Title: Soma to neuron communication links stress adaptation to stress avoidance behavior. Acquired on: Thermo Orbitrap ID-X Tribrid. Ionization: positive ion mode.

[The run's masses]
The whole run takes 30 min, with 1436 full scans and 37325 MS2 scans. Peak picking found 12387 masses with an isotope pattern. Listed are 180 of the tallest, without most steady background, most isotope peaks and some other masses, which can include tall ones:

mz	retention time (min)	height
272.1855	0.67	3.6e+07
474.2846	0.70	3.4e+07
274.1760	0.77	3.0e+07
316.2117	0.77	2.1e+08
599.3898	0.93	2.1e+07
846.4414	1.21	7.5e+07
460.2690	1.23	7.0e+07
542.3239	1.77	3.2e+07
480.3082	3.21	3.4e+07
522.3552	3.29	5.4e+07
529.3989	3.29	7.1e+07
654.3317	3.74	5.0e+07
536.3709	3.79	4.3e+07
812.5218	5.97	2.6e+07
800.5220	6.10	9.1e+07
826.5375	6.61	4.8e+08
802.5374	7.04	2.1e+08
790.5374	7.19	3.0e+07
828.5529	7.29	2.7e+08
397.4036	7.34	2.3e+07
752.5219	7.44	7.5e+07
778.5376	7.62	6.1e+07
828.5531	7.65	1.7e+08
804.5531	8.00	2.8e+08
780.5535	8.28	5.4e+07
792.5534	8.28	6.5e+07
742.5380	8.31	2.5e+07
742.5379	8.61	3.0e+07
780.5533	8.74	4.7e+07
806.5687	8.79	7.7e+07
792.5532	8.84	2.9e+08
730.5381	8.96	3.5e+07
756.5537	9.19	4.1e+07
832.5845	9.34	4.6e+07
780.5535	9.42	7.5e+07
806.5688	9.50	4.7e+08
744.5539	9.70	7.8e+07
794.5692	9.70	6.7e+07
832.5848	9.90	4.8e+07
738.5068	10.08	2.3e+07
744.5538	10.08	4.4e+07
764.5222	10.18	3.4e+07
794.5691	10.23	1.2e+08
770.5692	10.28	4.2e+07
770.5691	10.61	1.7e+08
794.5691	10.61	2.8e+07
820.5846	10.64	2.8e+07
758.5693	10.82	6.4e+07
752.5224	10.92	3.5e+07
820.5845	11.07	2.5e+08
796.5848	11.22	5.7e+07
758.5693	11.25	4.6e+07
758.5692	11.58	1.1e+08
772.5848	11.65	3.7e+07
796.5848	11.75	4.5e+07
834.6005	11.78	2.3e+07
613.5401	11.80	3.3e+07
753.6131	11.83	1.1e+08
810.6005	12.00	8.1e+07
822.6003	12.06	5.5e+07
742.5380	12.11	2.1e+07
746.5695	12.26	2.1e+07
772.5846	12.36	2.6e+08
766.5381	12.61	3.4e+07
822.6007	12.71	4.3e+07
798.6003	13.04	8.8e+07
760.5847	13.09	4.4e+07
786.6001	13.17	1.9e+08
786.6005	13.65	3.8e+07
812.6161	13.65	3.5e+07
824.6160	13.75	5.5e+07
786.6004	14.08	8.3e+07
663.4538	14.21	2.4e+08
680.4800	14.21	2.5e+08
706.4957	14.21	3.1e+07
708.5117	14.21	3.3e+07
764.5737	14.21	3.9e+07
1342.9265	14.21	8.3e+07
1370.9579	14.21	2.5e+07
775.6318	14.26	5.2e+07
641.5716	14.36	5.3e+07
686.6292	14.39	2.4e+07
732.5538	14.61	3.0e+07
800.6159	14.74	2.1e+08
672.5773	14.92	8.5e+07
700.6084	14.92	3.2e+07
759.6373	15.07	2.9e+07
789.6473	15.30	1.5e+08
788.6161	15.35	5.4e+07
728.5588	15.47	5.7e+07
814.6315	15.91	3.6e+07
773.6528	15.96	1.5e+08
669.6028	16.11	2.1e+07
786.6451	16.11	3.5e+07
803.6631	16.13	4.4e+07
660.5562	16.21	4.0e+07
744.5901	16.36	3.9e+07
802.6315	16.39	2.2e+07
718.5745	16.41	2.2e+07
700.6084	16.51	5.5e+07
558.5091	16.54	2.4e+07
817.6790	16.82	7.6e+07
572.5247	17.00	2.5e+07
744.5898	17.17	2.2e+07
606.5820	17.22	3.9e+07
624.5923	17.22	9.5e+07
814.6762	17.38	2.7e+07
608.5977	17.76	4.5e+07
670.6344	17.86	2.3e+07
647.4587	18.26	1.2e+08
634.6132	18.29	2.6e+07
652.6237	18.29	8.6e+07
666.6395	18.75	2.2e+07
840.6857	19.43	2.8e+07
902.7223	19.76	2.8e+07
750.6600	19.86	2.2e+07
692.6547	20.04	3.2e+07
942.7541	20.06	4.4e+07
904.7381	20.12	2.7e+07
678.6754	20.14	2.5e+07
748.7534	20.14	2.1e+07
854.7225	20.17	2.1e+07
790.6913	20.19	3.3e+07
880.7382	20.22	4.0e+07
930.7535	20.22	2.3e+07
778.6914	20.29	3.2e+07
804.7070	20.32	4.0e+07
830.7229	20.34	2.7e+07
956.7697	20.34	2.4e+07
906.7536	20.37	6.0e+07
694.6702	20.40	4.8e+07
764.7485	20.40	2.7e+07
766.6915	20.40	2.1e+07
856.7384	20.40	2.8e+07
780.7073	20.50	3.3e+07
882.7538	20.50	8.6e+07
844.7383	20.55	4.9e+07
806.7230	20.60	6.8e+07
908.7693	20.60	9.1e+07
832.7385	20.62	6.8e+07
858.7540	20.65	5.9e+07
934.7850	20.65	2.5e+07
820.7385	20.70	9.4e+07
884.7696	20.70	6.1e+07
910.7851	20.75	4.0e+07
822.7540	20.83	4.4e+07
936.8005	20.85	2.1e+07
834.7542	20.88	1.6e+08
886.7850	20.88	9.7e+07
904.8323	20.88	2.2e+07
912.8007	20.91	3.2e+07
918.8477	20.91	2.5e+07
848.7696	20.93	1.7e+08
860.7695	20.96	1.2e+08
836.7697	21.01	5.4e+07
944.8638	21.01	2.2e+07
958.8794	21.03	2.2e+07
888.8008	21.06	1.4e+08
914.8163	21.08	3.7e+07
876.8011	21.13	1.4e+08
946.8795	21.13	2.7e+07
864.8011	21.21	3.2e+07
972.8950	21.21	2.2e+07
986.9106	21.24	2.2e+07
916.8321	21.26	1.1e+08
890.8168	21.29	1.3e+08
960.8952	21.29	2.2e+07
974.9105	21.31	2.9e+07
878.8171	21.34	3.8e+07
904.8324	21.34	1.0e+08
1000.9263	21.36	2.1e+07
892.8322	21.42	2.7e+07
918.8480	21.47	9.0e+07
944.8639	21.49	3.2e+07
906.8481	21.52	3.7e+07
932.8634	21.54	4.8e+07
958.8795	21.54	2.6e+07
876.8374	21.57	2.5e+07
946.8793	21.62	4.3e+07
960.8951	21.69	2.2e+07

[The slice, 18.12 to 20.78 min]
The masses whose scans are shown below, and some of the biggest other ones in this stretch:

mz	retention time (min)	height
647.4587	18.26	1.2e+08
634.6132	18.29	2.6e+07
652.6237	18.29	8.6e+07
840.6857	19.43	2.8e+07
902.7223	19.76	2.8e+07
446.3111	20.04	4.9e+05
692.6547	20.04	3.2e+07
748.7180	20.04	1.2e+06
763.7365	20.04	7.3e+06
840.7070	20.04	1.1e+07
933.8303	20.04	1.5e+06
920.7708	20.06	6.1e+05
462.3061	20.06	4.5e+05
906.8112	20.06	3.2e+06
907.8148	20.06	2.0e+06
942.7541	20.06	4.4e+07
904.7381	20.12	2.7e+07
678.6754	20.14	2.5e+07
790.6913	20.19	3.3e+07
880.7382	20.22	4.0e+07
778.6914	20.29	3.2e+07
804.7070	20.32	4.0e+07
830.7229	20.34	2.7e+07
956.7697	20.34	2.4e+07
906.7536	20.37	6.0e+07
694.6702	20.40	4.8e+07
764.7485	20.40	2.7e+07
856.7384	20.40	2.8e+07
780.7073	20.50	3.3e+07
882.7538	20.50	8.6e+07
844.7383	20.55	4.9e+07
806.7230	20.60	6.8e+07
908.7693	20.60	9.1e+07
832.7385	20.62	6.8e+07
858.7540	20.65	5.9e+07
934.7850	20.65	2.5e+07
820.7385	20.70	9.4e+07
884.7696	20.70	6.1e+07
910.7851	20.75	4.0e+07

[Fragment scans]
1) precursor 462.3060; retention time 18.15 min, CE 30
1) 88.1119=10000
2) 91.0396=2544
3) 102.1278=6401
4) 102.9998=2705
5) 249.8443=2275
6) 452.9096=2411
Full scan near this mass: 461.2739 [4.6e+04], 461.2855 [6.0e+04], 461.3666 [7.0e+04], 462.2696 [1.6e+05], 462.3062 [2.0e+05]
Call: Low-mass fragments fit 102.1278 C6H16N+, 88.1119 C5H14N+. Ranked ion formulas (unconfirmed): C23H44NO8+ 0.39. The spectrum may be mixed.

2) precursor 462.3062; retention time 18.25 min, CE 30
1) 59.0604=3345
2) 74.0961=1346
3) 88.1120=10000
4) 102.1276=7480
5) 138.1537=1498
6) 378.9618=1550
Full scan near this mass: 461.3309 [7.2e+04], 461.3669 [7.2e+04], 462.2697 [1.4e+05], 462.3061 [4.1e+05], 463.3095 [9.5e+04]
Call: Low-mass fragments fit 102.1276 C6H16N+, 88.1120 C5H14N+, 74.0961 C4H12N+, 59.0604 C2H7N2+.

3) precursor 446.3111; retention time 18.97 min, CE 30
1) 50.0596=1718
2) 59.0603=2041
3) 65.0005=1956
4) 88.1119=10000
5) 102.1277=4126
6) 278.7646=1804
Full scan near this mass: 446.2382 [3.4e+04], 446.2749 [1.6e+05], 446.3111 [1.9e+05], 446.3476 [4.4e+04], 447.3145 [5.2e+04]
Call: Low-mass fragments fit 102.1277 C6H16N+, 88.1119 C5H14N+, 59.0603 C2H7N2+. The spectrum may be mixed.

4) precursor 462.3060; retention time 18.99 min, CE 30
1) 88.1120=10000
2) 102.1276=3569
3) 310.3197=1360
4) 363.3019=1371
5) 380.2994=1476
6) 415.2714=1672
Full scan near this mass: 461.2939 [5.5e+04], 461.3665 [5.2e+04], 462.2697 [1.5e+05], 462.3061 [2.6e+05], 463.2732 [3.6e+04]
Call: Low-mass fragments fit 102.1276 C6H16N+, 88.1120 C5H14N+. Ranked ion formulas (unconfirmed): C23H44NO8+ 0.51.

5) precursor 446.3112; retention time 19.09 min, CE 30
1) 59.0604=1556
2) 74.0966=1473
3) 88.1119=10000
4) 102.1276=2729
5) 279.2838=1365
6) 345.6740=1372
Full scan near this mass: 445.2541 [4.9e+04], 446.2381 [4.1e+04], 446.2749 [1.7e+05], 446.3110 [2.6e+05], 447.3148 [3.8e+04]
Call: Low-mass fragments fit 102.1276 C6H16N+, 88.1119 C5H14N+, 74.0966 C4H12N+, 59.0604 C2H7N2+. The spectrum may be mixed.

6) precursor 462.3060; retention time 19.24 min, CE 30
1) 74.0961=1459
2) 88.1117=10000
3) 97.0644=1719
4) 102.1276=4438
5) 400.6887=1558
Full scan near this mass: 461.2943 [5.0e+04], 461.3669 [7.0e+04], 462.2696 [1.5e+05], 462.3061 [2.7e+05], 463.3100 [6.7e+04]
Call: Level 4: C23H44NO8+.

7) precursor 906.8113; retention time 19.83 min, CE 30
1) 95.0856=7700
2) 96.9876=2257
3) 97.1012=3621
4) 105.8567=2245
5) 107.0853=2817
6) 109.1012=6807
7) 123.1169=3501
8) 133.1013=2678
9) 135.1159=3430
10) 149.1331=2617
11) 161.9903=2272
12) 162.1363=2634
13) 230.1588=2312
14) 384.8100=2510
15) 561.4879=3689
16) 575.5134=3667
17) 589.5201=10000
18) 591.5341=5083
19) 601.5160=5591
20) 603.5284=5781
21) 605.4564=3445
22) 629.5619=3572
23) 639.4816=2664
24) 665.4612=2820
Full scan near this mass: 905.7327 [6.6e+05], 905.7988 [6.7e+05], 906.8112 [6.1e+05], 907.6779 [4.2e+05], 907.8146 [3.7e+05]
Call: Ion formula probably C56H108NO7+.

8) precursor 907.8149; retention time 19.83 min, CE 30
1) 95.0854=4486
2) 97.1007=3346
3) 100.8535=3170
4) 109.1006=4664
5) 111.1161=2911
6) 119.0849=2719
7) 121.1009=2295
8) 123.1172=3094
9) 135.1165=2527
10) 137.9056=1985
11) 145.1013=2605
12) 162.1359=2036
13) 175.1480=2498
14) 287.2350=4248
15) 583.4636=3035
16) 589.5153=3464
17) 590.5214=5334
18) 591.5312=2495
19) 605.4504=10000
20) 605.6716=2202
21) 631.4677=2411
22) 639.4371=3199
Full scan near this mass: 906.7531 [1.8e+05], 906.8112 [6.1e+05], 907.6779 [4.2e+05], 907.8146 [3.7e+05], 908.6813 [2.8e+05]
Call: The ion is C56H108NO7+. The selected precursor is its M+1 isotope peak. The spectrum may be mixed.

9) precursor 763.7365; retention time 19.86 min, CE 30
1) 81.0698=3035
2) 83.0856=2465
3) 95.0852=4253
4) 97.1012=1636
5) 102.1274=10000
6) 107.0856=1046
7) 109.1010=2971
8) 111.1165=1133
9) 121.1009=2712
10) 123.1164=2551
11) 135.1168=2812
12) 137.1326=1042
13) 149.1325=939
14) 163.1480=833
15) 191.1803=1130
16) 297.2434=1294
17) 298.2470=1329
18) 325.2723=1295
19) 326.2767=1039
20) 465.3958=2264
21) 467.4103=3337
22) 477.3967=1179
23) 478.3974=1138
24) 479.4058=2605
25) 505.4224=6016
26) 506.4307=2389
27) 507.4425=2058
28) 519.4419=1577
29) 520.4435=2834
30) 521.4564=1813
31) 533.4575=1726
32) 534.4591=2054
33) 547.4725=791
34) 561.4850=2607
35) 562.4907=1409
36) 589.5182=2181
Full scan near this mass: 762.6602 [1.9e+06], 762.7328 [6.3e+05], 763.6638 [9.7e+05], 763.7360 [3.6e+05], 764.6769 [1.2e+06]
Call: Low-mass fragments fit 135.1168 C10H15+, 109.1010 C8H13+, 102.1274 C6H16N+, 95.0852 C7H11+, 81.0698 C6H9+. The spectrum may be mixed.

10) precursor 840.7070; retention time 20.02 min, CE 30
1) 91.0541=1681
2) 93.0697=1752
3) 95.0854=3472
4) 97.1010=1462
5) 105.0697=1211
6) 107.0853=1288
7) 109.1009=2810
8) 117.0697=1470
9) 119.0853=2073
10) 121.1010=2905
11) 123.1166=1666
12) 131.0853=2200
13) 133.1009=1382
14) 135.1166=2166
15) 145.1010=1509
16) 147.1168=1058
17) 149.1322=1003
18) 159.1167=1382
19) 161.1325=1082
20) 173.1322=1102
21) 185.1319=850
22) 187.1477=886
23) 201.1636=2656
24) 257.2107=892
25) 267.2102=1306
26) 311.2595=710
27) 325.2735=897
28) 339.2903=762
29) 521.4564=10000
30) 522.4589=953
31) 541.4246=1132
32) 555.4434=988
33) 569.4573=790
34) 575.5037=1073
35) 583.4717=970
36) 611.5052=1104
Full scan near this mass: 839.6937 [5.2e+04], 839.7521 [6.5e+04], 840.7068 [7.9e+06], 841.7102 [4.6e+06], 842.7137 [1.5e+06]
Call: C53H94NO6+; most likely C53H90O6 as [M+NH4]+. No structure assigned. Estimated probability 0.97. Class: Glycerolipids.

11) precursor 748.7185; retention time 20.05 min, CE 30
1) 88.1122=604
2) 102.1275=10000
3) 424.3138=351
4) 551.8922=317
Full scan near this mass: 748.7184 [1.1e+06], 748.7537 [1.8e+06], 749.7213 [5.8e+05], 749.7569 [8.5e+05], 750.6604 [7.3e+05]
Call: Low-mass fragments fit 102.1275 C6H16N+, 88.1122 C5H14N+. Ranked ion formulas (unconfirmed): C48H94NO4+ 0.61. The spectrum may be mixed.

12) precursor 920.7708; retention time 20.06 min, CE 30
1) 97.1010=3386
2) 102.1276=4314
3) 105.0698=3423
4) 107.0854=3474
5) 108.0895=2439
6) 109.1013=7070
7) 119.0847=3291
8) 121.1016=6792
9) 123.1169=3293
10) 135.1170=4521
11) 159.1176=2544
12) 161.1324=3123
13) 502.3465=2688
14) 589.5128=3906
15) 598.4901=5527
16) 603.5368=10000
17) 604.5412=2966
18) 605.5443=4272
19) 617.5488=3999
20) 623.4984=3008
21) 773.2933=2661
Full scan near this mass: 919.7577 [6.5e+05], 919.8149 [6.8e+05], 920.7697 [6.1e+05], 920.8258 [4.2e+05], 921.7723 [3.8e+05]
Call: The ion is C59H102NO6+. Estimated probability 0.98. Class: Glycerolipids.

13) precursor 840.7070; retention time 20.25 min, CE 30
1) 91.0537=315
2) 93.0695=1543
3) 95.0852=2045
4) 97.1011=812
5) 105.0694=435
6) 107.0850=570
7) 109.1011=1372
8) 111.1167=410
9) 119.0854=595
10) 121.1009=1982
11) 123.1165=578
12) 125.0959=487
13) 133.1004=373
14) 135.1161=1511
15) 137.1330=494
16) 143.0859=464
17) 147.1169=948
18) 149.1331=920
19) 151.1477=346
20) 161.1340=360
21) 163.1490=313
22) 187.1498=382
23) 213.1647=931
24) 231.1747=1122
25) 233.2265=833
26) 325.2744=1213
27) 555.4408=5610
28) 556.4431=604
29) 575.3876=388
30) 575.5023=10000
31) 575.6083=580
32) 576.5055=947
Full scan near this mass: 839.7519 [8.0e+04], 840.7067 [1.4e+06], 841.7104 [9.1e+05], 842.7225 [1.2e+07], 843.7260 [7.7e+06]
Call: Ion formula probably C53H94NO6+.

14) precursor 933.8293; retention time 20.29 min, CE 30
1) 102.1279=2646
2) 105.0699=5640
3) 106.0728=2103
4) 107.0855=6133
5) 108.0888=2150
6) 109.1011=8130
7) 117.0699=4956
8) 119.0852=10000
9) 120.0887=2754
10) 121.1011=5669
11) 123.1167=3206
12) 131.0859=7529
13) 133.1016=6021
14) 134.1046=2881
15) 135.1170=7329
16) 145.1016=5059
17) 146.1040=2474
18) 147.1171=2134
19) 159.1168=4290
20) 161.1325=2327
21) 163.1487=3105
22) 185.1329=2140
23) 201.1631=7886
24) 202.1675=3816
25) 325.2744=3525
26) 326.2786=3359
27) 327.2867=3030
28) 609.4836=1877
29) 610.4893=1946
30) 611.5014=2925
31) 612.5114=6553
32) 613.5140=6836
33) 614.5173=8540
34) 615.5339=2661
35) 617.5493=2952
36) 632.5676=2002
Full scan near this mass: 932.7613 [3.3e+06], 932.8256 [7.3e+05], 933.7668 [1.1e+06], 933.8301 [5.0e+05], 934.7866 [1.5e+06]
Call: Low-mass fragments fit 135.1170 C10H15+, 121.1011 C9H13+, 119.0852 C9H11+, 109.1011 C8H13+, 107.0855 C8H11+. The spectrum may be mixed.

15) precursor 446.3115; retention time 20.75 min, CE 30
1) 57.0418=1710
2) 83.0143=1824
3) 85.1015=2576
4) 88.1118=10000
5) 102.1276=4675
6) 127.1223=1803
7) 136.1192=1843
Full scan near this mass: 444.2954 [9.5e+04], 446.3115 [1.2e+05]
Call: Low-mass fragments fit 127.1223 C7H15N2+, 102.1276 C6H16N+, 88.1118 C5H14N+.

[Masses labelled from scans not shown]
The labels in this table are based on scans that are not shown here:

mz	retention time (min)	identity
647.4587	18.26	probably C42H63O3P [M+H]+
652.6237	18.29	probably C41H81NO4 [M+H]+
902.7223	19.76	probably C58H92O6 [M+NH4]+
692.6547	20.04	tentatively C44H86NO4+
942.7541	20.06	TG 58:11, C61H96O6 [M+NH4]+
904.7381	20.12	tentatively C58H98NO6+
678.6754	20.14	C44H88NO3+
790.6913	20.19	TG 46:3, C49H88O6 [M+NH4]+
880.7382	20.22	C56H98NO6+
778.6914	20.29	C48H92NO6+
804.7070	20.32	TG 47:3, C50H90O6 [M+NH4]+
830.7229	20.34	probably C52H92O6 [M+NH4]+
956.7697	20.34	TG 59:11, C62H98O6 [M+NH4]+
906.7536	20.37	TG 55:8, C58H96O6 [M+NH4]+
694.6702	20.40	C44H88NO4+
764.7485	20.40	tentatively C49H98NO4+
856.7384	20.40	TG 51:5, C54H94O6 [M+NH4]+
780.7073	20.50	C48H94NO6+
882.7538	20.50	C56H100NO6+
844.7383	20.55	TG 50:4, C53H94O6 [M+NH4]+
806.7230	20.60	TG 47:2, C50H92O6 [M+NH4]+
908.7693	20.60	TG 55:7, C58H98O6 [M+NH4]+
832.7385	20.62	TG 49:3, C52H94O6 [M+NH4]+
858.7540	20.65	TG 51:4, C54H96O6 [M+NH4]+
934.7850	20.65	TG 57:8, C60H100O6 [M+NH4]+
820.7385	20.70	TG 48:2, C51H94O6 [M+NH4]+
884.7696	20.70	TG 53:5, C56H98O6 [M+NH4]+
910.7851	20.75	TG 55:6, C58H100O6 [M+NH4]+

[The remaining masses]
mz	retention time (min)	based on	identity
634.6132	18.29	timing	probably [M+H-H2O]+ of the molecule that gives 652.6237 (C41H81NO4)
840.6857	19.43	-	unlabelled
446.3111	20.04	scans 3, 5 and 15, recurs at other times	unlabelled (perhaps background, or a peak's tail)
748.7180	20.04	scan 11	unlabelled
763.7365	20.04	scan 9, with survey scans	probably an isotope peak of 762.7330
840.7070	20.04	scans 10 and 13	probably C53H90O6 [M+NH4]+
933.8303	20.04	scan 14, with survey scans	probably an isotope peak of 932.8269
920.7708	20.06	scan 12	C59H102NO6+
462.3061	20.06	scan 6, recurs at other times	C23H44NO8+ (perhaps background, or a peak's tail)
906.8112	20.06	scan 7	tentatively C56H108NO7+
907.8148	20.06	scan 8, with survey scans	probably an isotope peak of 906.8112

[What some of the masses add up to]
- At 18.29 min, 2 masses probably come from one molecule, C41H81NO4: 652.6237 [M+H]+ and 634.6132 [M+H-H2O]+.